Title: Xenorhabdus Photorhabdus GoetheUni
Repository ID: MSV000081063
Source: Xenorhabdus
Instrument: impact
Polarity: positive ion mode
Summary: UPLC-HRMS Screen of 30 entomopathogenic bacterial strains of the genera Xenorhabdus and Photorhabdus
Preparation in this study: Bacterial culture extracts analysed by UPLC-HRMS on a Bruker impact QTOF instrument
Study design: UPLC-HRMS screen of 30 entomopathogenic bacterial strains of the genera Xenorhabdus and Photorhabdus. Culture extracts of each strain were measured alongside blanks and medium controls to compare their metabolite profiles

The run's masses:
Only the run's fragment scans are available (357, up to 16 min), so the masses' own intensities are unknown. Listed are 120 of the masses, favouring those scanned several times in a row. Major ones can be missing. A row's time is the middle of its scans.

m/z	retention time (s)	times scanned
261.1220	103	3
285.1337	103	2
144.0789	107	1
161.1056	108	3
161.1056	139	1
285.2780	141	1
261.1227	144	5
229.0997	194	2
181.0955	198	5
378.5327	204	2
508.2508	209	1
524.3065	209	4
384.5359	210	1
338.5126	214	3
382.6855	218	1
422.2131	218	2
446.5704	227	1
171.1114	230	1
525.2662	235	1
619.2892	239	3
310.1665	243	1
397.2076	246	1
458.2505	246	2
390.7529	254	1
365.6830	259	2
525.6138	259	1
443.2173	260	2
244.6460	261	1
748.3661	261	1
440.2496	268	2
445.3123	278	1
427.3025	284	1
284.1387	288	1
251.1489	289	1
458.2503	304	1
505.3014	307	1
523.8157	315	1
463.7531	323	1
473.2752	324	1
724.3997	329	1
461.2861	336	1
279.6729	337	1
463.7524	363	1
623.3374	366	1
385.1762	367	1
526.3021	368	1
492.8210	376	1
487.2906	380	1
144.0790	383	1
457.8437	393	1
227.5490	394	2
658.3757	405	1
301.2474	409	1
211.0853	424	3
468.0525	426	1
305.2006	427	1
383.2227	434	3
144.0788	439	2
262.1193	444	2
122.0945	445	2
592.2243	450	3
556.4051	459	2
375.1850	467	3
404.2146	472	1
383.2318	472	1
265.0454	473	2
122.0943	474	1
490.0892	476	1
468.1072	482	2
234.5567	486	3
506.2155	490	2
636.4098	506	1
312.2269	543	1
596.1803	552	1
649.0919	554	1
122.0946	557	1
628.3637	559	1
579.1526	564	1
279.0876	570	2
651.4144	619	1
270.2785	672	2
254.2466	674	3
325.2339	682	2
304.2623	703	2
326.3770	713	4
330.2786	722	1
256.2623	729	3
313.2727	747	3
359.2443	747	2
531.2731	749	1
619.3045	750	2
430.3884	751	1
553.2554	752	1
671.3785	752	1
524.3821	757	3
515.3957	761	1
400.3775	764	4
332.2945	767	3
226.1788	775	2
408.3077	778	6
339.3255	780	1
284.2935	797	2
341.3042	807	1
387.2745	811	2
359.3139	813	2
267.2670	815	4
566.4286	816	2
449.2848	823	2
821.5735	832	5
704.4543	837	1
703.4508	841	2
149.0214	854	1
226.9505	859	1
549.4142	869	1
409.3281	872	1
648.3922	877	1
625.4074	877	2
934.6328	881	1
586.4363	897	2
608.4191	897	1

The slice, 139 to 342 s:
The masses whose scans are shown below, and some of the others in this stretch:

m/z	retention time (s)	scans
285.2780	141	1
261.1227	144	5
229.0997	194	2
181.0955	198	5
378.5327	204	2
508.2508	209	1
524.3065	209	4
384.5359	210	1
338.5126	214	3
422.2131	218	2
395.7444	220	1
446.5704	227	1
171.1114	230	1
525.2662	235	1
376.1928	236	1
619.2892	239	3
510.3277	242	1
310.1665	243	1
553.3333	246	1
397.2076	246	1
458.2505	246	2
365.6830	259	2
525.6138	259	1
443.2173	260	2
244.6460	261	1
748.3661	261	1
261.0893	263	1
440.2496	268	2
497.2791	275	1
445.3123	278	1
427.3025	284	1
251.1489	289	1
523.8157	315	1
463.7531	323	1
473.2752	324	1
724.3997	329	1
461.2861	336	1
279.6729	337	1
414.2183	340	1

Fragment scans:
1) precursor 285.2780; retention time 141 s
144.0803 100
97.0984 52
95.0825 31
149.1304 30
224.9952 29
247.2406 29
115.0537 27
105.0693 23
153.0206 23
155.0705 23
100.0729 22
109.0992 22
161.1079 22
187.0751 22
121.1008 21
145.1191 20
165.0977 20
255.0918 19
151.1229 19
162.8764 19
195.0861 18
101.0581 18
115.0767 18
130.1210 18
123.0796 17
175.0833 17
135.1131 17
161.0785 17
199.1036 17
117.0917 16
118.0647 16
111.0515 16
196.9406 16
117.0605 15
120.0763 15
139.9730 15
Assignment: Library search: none. Formula: undetermined. Fragments with one fitting formula: 117.0917 C6H13O2+.

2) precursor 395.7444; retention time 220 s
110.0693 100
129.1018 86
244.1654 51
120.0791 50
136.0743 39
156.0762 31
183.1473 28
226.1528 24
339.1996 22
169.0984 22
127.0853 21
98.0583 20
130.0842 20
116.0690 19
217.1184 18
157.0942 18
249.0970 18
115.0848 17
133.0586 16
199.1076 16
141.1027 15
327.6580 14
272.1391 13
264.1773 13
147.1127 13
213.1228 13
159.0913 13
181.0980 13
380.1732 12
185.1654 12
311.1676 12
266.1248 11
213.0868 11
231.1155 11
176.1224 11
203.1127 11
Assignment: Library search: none. Formula: undetermined. Fragments with one fitting formula: 141.1027 C7H13N2O+, 116.0690 C5H10NO2+, 115.0848 C5H11N2O+.

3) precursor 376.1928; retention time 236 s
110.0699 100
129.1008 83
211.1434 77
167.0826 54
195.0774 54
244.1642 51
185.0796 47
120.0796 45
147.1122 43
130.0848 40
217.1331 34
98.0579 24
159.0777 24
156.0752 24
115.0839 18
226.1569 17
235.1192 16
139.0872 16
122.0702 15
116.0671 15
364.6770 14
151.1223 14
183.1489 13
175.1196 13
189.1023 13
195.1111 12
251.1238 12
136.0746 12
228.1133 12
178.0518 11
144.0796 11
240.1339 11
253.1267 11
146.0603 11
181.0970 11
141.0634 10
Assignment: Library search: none. Formula: undetermined. Fragments with one fitting formula: 151.1223 C9H15N2+, 115.0839 C5H11N2O+.

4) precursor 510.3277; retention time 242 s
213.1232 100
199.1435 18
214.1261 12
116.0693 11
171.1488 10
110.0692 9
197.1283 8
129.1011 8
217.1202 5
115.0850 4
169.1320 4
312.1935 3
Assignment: Likely CC(C)C(N)C(=O)NC(C(=O)NC(C(=O)N1CCCC1C(=O)N1CCCC1C(=O)O)C(C)C)C(C)C or a close isomer (C25H43N5O6, [M+H]+).
Assigned peaks: 110.0692 C5H8N3+; 115.0850 C5H11N2O+; 116.0693 C5H10NO2+; 129.1011 C6H13N2O+; 171.1488 C9H19N2O+; 197.1283 C10H17N2O2+; 199.1435 C10H19N2O2+; 217.1202 C14H17O2+

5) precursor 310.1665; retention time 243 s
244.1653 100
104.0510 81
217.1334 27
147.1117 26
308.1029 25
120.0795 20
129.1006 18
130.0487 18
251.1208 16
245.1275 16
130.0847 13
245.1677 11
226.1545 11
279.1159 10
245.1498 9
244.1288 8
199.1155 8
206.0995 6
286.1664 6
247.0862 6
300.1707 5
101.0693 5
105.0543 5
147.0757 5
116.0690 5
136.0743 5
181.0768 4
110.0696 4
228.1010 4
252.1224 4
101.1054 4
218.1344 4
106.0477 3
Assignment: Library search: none. Formula: undetermined. Fragments with one fitting formula: 116.0690 C5H10NO2+, 101.0693 C4H9N2O+.

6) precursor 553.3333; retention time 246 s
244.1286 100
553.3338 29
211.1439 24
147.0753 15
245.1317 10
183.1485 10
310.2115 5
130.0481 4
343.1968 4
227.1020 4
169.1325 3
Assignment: [M+H]+ of C26H44N6O7; a weak lead is CC(C)CC(N)C(=O)N1CCCC1C(=O)NC(C(=O)N1CCCC1C(=O)NC(CCC(N)=O)C(=O)O)C(C)C or something close to it.
Assigned peaks: 130.0481 C5H8NO3+; 147.0753 C5H11N2O3+; 183.1485 C10H19N2O+; 553.3338 C26H45N6O7+ precursor

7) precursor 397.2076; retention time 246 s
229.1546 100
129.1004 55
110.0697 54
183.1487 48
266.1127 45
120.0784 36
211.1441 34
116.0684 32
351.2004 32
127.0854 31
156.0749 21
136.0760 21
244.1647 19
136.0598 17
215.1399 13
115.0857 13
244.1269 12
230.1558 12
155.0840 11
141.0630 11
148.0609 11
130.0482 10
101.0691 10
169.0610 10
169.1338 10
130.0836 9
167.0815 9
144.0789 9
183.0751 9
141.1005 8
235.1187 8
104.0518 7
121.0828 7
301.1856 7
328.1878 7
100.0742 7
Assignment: Likely formula C18H28N4O6 ([M+H]+, ion C18H29N4O6+).
Assigned peaks: 100.0742 C5H10NO+; 101.0691 C4H9N2O+; 110.0697 C5H8N3+; 115.0857 C5H11N2O+; 116.0684 C5H10NO2+; 120.0784 C8H10N+; 127.0854 C6H11N2O+; 129.1004 C6H13N2O+; 130.0482 C5H8NO3+; 136.0598 C4H10NO4+; 136.0760 C8H10NO+; 141.0630 C6H9N2O2+; 141.1005 C7H13N2O+; 144.0789 C10H10N+; 155.0840 C12H11+; 156.0749 C6H10N3O2+; 167.0815 C8H11N2O2+; 169.1338 C9H17N2O+; 183.0751 C8H11N2O3+; 183.1487 C10H19N2O+; 215.1399 C15H19O+ (loss of C3H10N4O5); 244.1269 C10H18N3O4+ (loss of C8H11NO2); 301.1856 C13H25N4O4+ (loss of C5H4O2); 351.2004 C17H27N4O4+ (loss of CH2O2)

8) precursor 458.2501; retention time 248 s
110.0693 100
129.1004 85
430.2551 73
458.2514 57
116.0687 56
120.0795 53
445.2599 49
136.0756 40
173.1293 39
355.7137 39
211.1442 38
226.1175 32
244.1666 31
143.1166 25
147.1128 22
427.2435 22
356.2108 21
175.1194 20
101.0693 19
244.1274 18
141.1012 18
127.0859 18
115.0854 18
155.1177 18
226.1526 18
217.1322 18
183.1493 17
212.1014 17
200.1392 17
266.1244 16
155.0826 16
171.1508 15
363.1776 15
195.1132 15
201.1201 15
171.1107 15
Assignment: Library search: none. Formula: undetermined. Losses from the precursor: CO to 430.2551. Fragments with one fitting formula: 116.0687 C5H10NO2+, 115.0854 C5H11N2O+, 101.0693 C4H9N2O+.

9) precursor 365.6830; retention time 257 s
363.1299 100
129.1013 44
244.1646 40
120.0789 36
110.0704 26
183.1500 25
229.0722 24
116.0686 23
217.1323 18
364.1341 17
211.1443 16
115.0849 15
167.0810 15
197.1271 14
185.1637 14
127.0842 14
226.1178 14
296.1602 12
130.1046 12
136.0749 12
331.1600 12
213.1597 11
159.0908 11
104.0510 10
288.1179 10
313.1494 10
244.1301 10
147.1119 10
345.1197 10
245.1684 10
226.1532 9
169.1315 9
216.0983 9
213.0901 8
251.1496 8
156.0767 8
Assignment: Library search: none. Formula: undetermined. Fragments with one fitting formula: 116.0686 C5H10NO2+, 115.0849 C5H11N2O+.

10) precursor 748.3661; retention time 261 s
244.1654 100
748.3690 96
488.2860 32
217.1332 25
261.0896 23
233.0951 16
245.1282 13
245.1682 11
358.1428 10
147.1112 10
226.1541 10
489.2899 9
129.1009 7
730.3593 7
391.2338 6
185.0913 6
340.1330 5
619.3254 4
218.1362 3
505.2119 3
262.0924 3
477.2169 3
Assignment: Likely CSCCC(NC(=O)C(N)CCC(=O)O)C(=O)N1CCCC1C(=O)NC(Cc1ccccc1)C(=O)N1CCCC1C(=O)NC(CCCCN)C(=O)O or a close isomer (C35H53N7O9S, [M+H]+).
Assigned peaks: 129.1009 C6H13N2O+; 147.1112 C6H15N2O2+; 185.0913 C8H13N2O3+; 226.1541 C11H20N3O2+; 730.3593 C35H52N7O8S+ (loss of H2O); 748.3690 C35H54N7O9S+ precursor

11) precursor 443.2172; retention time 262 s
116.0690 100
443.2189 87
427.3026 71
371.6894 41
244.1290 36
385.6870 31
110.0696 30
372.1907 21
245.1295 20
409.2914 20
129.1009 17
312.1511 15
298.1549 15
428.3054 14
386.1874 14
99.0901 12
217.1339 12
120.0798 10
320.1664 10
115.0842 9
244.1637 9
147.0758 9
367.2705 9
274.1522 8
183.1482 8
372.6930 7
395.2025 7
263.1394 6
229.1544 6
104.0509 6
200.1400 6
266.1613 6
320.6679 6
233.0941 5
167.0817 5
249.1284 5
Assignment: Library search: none. Formula: undetermined. Fragments with one fitting formula: 116.0690 C5H10NO2+, 115.0842 C5H11N2O+, 99.0901 C5H11N2+.

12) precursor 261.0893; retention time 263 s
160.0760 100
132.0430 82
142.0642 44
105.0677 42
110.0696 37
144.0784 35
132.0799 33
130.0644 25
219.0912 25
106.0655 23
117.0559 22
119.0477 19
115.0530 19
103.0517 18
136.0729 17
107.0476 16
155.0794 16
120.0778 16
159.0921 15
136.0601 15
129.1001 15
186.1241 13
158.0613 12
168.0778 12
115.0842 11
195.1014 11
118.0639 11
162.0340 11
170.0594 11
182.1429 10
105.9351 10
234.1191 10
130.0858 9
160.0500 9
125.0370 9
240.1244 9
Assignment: Tentative composition C10H17N2O4S+. The call may need more than this one scan.
Assigned peaks: 103.0517 C8H7+; 105.0677 C8H9+ (loss of C2H8N2O4S); 106.0655 C7H8N+ (loss of C3H9NO4S); 107.0476 C7H7O+ (loss of C3H10N2O3S); 115.0530 C9H7+; 115.0842 C5H11N2O+ (loss of C5H6O3S); 118.0639 C8H8N+; 119.0477 C8H7O+; 129.1001 C6H13N2O+ (loss of C4H4O3S); 130.0644 C9H8N+; 130.0858 C6H12NO2+ (loss of C4H5NO2S); 132.0430 C8H6NO+; 132.0799 C9H10N+; 136.0601 C4H10NO4+ (loss of C6H7NS); 136.0729 C8H10NO+ (loss of C2H7NO3S); 142.0642 C10H8N+; 155.0794 C7H11N2O2+ (loss of C3H6O2S); 158.0613 C7H12NOS+ (loss of C3H5NO3); 159.0921 C7H15N2S+ (loss of C3H2O4); 162.0340 C9H8NS+

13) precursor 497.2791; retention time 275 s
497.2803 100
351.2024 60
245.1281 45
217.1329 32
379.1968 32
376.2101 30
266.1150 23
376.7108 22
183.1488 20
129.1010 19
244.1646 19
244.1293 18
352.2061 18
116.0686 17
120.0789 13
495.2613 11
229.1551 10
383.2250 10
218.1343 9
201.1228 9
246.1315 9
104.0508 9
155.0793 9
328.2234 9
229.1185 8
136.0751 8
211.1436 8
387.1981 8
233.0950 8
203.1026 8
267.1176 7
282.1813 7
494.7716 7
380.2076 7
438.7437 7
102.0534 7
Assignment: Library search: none. Formula: undetermined. Fragments with one fitting formula: 116.0686 C5H10NO2+, 102.0534 C4H8NO2+.

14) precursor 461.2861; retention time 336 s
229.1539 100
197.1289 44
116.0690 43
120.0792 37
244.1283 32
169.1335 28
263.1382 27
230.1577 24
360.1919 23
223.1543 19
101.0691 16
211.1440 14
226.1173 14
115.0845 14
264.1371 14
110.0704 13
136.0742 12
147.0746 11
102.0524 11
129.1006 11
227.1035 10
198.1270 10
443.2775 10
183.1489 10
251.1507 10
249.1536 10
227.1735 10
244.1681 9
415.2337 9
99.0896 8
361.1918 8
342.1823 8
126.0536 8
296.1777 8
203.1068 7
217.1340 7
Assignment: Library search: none. Ranked ion formulas (unconfirmed): C23H37N6O4+, score 0.16. Fragments with one fitting formula: 169.1335 C9H17N2O+, 116.0690 C5H10NO2+, 115.0845 C5H11N2O+, 102.0524 C4H8NO2+, 101.0691 C4H9N2O+, 99.0896 C5H11N2+.

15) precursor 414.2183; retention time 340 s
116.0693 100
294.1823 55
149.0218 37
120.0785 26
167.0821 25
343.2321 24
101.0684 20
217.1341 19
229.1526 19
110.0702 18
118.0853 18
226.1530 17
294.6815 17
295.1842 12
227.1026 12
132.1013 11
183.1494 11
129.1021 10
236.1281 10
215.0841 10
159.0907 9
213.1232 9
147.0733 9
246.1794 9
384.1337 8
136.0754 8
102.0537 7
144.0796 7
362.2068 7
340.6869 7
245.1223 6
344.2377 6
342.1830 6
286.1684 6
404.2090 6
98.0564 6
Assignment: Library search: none. Ranked ion formulas (unconfirmed): C23H32N3O2S+, score 0.21. Fragments with one fitting formula: 147.0733 C5H11N2O3+, 118.0853 C5H12NO2+, 116.0693 C5H10NO2+, 102.0537 C4H8NO2+, 101.0684 C4H9N2O+.

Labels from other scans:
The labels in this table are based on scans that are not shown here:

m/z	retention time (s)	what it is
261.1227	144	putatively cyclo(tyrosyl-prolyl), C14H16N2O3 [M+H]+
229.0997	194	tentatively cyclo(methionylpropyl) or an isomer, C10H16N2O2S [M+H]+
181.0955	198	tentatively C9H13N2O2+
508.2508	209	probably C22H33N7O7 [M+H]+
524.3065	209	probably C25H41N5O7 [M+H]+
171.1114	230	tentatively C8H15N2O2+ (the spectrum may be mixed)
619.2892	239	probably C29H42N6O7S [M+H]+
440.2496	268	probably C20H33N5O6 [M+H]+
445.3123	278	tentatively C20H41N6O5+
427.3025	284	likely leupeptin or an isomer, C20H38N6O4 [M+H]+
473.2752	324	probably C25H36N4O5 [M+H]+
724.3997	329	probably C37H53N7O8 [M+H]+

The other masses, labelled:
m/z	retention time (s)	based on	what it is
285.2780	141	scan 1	unlabelled
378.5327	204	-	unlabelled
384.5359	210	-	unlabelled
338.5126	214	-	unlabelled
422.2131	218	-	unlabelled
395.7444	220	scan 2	unlabelled
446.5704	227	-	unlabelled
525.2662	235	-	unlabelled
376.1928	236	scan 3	unlabelled
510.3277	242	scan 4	likely CC(C)C(N)C(=O)NC(C(=O)NC(C(=O)N1CCCC1C(=O)N1CCCC1C(=O)O)C(C)C)C(C)C or an isomer, C25H43N5O6 [M+H]+
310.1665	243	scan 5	unlabelled
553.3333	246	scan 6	tentatively CC(C)CC(N)C(=O)N1CCCC1C(=O)NC(C(=O)N1CCCC1C(=O)NC(CCC(N)=O)C(=O)O)C(C)C or an isomer, C26H44N6O7 [M+H]+
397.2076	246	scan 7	probably C18H28N4O6 [M+H]+
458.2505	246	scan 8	unlabelled
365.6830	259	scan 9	unlabelled
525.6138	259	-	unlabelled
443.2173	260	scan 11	unlabelled
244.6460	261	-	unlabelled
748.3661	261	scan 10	likely CSCCC(NC(=O)C(N)CCC(=O)O)C(=O)N1CCCC1C(=O)NC(Cc1ccccc1)C(=O)N1CCCC1C(=O)NC(CCCCN)C(=O)O or an isomer, C35H53N7O9S [M+H]+
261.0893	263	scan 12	tentatively C10H17N2O4S+
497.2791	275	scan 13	unlabelled
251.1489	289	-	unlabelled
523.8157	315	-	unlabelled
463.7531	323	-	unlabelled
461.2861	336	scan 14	unlabelled
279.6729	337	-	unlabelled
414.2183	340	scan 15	unlabelled